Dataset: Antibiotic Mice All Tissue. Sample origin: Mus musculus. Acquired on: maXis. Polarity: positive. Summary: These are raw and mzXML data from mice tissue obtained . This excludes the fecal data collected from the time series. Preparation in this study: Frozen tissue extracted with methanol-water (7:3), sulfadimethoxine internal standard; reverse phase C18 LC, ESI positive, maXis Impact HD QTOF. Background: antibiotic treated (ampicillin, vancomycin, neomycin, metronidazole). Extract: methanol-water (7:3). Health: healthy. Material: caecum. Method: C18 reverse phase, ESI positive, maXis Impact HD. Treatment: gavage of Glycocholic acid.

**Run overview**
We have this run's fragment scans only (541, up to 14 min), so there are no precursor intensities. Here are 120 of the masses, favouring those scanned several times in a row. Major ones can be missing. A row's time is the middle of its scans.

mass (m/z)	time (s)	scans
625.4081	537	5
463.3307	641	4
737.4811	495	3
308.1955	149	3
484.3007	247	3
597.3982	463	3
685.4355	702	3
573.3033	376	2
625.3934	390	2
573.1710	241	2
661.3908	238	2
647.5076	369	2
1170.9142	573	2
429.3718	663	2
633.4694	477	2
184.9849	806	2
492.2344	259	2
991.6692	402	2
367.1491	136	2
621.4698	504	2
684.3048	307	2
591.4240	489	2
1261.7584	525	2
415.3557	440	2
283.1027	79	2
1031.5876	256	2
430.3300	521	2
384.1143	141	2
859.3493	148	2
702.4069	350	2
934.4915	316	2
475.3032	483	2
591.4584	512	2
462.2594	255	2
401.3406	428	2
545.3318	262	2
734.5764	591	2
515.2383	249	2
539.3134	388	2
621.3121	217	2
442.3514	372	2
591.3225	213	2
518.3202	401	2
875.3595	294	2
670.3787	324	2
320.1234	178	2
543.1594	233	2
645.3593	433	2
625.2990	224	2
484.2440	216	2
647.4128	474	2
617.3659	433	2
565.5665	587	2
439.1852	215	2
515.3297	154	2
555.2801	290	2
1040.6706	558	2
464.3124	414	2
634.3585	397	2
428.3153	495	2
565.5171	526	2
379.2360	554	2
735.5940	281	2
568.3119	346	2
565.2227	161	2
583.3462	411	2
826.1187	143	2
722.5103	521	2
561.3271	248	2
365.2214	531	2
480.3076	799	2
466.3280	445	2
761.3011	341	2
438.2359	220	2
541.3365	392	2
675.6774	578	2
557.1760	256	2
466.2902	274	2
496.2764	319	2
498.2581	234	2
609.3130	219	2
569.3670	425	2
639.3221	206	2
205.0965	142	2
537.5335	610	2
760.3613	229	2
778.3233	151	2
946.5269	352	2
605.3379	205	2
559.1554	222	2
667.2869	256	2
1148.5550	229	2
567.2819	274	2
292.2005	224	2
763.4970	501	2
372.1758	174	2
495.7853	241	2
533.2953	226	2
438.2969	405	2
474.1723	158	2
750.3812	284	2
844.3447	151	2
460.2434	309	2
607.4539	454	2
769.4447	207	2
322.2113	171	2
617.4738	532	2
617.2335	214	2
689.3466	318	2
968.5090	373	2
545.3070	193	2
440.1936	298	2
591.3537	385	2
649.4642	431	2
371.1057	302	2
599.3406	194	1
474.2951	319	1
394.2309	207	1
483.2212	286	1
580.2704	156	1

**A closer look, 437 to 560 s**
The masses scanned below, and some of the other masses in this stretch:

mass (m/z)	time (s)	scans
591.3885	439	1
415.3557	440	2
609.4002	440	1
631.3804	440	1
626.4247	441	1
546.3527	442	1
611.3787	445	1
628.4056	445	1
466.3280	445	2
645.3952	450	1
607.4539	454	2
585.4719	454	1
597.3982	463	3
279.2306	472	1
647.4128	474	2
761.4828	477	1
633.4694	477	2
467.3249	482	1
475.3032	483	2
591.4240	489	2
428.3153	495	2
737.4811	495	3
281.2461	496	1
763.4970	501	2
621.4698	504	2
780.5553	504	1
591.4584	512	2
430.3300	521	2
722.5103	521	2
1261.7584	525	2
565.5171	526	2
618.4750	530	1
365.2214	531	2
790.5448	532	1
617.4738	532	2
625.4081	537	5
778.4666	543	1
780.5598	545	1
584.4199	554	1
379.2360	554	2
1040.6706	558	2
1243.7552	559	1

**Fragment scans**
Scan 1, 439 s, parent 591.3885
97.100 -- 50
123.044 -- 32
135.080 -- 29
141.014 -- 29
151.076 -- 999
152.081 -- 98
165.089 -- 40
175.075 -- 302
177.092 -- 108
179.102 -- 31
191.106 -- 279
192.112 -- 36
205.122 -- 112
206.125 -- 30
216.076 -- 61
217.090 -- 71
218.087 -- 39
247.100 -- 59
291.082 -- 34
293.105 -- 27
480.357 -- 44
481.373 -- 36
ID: Ion formula C34H55O8+; adduct and structure open. Likely class: Prenol lipids.
Annotated peaks: 97.100 C7H13+; 151.076 C9H11O2+; 175.075 C11H11O2+; 191.106 C12H15O2+; 205.122 C13H17O2+

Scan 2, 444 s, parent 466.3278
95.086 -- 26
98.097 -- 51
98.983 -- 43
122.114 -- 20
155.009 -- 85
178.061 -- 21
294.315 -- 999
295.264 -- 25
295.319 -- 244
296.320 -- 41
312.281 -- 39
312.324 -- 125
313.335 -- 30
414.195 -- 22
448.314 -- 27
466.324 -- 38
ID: C23H49NO6P+; most likely C23H48NO6P as [M+H]+. No structure assigned.
Annotated peaks: 98.097 C6H12N+; 155.009 C3H8O5P+; 294.315 C20H40N+; 466.324 C23H49NO6P+ precursor
Chance of each structure for C23H48NO6P [M+H]+: 0.09 CCCCCCCCC=CCCCCCCCCNCCOP(=O)(O)OCC(O)CO (in silico); 0.91 other

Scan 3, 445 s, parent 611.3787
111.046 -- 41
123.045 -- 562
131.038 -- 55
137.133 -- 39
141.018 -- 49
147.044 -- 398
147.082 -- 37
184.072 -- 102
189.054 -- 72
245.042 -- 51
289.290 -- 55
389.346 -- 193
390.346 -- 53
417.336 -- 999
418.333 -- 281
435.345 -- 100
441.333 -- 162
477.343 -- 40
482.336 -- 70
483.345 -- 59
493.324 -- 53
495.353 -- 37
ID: Best ion formula, uncertain: C33H55O10+.
Annotated peaks: 123.045 C7H7O2+; 141.018 C6H5O4+; 147.044 C9H7O2+; 189.054 C11H9O3+; 417.336 C27H45O3+; 435.345 C27H47O4+; 483.345 C31H47O4+

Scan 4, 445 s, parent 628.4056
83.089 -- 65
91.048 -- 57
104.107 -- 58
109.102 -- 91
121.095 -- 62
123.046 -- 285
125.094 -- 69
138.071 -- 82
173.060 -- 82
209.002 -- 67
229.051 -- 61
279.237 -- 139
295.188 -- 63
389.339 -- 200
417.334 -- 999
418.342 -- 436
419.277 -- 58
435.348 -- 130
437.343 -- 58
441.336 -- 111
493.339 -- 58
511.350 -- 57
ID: Low-mass fragments fit 104.107 C5H14NO+. No confident formula. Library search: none.

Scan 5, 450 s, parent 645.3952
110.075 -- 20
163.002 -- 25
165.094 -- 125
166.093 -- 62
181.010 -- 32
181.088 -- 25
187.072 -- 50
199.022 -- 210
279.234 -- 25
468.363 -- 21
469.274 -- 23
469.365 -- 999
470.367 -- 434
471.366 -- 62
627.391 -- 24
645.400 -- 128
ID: C35H58NaO9+; most likely C35H58O9 as [M+Na]+. No structure assigned.
Annotated peaks: 187.072 C10H12NaO2+; 199.022 C8H7O6+; 469.365 C29H50NaO3+; 645.400 C35H58NaO9+ precursor

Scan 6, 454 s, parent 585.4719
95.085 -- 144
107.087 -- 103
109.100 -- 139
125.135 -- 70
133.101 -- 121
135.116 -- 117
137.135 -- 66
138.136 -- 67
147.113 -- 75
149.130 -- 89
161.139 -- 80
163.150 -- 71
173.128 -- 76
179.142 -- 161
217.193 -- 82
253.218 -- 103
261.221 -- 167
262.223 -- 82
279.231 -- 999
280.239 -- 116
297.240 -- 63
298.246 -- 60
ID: Best ion formula, uncertain: C34H65O7+.
Annotated peaks: 95.085 C7H11+; 109.100 C8H13+; 133.101 C10H13+; 135.116 C10H15+; 179.142 C12H19O+; 261.221 C18H29O+; 279.231 C18H31O2+

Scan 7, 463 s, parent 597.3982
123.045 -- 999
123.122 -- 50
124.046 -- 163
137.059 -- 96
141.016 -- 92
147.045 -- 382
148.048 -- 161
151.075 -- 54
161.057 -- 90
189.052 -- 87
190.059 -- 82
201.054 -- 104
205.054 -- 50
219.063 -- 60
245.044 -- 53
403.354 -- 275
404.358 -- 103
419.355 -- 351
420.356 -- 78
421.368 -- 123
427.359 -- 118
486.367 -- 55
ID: Losses from the precursor: C6H8O6 to 421.368. Low-mass fragments fit 151.075 C9H11O2+. No confident formula. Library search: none.

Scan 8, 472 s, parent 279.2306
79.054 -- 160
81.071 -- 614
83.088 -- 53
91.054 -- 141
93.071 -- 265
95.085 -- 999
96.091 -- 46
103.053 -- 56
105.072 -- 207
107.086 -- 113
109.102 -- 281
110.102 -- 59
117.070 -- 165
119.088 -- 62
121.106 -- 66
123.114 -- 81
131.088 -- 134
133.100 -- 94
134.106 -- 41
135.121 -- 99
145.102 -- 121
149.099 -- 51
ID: Ion formula C18H31O2+; adduct and structure open. This scan alone may not settle the call.
Annotated peaks: 79.054 C6H7+; 91.054 C7H7+; 95.085 C7H11+; 103.053 C8H7+; 107.086 C8H11+; 117.070 C9H9+; 145.102 C11H13+

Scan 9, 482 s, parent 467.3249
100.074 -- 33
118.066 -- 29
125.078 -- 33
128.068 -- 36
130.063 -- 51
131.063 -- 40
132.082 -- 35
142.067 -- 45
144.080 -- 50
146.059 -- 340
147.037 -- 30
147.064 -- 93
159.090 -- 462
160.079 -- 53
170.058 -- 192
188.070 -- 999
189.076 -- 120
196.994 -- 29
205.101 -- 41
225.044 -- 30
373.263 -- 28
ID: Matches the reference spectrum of FA 18:2 amide of tryptophan: C29H42N2O3, ion [M+H]+. Double-bond position and branching are not determined.
Annotated peaks: 144.080 C10H10N+; 146.059 C9H8NO+; 188.070 C11H10NO2+; 205.101 C16H13+

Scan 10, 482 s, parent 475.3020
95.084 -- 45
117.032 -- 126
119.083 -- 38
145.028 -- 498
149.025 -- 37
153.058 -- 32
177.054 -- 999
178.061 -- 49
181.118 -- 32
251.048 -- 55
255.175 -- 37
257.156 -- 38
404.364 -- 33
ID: Tentatively COc1cc(C=CC(=O)OCCCCCCCCC=CCCCCCCCC(=O)O)ccc1O or a related isomer (C28H42O6, [M+H]+). Likely class: Cinnamic acids and derivatives.
Annotated peaks: 145.028 C9H5O2+; 177.054 C10H9O3+
Chance of each structure for C28H42O6 [M+H]+: 0.24 COc1cc(C=CC(=O)OCCCCCCCCC=CCCCCCCCC(=O)O)ccc1O; 0.12 COC(=O)C=CCCCCCCCCCCCCCCOC(=O)C=Cc1ccc(O)c(OC)c1; 0.07 CCCCCCC(CC=CCCCCCCCC(=O)O)OC(=O)C=Cc1ccc(O)c(OC)c1; 0.57 other

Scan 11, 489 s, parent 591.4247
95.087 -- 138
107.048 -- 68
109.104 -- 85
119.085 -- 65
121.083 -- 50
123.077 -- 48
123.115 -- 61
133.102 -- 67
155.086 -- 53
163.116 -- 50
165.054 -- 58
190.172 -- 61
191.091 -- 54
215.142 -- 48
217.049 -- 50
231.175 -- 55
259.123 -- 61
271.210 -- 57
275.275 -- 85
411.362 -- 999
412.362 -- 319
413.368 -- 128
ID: Ion formula C35H59O7+; adduct and structure open.
Annotated peaks: 107.048 C7H7O+; 119.085 C9H11+; 155.086 C12H11+; 165.054 C9H9O3+; 191.091 C8H15O5+; 215.142 C15H19O+; 217.049 C12H9O4+; 231.175 C16H23O+; 411.362 C29H47O+

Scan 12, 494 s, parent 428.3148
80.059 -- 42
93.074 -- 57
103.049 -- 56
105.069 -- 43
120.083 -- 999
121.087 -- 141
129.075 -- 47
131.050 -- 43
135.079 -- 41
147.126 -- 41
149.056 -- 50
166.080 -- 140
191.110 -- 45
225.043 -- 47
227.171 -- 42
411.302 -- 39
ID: Ion formula C27H42NO3+; adduct and structure open. This scan alone may not settle the call. Some main peaks are unassigned, so the spectrum may be mixed.

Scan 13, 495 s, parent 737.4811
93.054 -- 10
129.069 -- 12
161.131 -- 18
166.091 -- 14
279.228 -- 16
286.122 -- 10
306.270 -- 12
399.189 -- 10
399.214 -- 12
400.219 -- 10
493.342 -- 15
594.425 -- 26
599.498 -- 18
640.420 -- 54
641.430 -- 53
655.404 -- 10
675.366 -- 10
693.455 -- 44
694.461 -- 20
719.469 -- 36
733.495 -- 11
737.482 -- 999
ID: Best ion formula, uncertain: C40H66N4NaO7+.
Annotated peaks: 93.054 C3H9O3+; 129.069 C10H9+; 161.131 C12H17+; 279.228 C16H32NaO2+; 286.122 C20H16NO+; 400.219 C20H31N3NaO4+; 493.342 C31H45N2O3+; 640.420 C38H58NO7+ (loss of C2H8N3Na); 719.469 C40H64N4NaO6+ (loss of H2O); 737.482 C40H66N4NaO7+ precursor

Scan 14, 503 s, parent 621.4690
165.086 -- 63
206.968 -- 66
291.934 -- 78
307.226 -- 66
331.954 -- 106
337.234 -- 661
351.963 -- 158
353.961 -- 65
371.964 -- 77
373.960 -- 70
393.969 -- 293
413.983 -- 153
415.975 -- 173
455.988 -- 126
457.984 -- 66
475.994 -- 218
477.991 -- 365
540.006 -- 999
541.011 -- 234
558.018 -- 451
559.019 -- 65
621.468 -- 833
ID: Best ion formula, uncertain: C35H66NaO7+. This ion alone may not settle the call. Some main peaks are unassigned, so the spectrum may be mixed.

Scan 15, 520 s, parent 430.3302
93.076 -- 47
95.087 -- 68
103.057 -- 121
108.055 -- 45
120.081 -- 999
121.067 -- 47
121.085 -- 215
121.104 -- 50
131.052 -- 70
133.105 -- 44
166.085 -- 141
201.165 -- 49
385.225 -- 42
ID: Low-mass fragments fit 120.081 C8H10N+. Tentative formulas, best first: C27H44NO3+, score 0.44. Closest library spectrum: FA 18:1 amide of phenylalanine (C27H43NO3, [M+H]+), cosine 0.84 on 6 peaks; too weak to name it.

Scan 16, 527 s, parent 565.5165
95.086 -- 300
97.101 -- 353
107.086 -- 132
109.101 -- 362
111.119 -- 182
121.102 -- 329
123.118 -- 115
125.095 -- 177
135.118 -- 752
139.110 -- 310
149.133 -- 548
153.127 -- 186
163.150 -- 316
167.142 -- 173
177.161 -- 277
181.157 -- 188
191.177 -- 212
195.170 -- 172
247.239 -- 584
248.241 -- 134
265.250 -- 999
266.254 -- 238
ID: Ion formula C36H69O4+; adduct and structure open. This scan alone may not settle the call.

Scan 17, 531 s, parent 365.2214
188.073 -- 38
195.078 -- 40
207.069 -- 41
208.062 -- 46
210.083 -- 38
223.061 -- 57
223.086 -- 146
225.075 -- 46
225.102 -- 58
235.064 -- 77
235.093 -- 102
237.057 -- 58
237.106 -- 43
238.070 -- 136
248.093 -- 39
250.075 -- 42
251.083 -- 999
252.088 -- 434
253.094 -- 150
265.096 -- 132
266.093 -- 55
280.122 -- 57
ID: Ion formula C23H29N2O2+; adduct and structure open. This scan alone may not settle the call.

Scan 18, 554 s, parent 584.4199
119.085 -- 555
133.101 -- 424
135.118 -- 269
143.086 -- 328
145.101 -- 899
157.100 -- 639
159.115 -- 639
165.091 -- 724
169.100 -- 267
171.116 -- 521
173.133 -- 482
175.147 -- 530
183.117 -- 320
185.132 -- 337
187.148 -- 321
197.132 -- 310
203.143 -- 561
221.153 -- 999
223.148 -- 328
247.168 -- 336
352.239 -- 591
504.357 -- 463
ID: Low-mass fragments fit 171.116 C13H15+, 169.100 C13H13+, 165.091 C10H13O2+, 145.101 C11H13+, 133.101 C10H13+, 119.085 C9H11+. No confident formula. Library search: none.

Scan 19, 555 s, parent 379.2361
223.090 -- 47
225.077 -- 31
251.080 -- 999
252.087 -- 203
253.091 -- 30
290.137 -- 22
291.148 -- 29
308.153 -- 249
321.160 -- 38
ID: [M+H]+ of C24H30N2O2; best candidate, uncertain: 1,4-bis(pentylamino)anthracene-9,10-dione, CCCCCNc1ccc(NCCCCC)c2c1C(=O)c1ccccc1C2=O. Likely class: Anthracenes.
Annotated peaks: 251.080 C15H11N2O2+
Chance of each structure for C24H30N2O2 [M+H]+: 0.50 1,4-bis(pentylamino)anthracene-9,10-dione, CCCCCNc1ccc(NCCCCC)c2c1C(=O)c1ccccc1C2=O; 0.10 1,4-bis(3-methylbutylamino)anthracene-9,10-dione, CC(C)CCNc1ccc(NCCC(C)C)c2c1C(=O)c1ccccc1C2=O; 0.40 other

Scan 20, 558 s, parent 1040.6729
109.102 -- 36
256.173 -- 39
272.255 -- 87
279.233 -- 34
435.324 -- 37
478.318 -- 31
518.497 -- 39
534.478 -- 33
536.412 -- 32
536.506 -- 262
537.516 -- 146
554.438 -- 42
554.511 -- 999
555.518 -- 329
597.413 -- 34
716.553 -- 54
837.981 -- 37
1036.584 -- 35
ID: Best ion formula, uncertain: C52H98NO19+. Some main peaks are unassigned, so the spectrum may be mixed.

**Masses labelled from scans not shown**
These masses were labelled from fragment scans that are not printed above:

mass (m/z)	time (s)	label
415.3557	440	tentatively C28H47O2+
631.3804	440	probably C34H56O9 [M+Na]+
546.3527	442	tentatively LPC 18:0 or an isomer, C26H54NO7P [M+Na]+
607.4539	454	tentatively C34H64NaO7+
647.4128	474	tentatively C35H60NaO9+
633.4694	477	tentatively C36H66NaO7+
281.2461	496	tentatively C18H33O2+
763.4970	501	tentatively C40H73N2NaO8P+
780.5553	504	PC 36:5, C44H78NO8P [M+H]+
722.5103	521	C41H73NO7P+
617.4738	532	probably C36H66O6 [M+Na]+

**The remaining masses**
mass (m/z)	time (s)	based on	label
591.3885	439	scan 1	C34H55O8+
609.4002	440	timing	probably [M+H]+ of the molecule that gives 631.3804 (C34H56O9)
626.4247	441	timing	probably [M+NH4]+ of the molecule that gives 631.3804 (C34H56O9)
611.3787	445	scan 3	tentatively C33H55O10+
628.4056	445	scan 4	not assigned
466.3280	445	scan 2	probably C23H48NO6P [M+H]+
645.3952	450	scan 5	probably C35H58O9 [M+Na]+
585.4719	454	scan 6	tentatively C34H65O7+
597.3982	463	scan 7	not assigned
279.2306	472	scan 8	probably C18H31O2+
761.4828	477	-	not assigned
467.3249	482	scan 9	putatively FA 18:2 amide of tryptophan, C29H42N2O3 [M+H]+
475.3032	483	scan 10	tentatively COc1cc(C=CC(=O)OCCCCCCCCC=CCCCCCCCC(=O)O)ccc1O or an isomer, C28H42O6 [M+H]+
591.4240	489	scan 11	C35H59O7+
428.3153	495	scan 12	probably C27H42NO3+ (the spectrum may be mixed)
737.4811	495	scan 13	tentatively C40H66N4NaO7+
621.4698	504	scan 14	tentatively C35H66NaO7+ (the spectrum may be mixed)
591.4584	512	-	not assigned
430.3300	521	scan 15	not assigned
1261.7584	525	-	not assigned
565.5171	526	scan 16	probably C36H69O4+
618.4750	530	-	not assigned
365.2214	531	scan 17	probably C23H29N2O2+
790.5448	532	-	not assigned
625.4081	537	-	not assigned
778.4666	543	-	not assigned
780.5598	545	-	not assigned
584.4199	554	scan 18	not assigned
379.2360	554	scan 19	tentatively 1,4-bis(pentylamino)anthracene-9,10-dione, C24H30N2O2 [M+H]+, usually a lab contaminant
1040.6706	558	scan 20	tentatively C52H98NO19+ (the spectrum may be mixed)
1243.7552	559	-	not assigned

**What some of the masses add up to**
- At 440 s, 3 masses probably come from one molecule, C34H56O9: 631.3804 [M+Na]+, 609.4002 [M+H]+ and 626.4247 [M+NH4]+.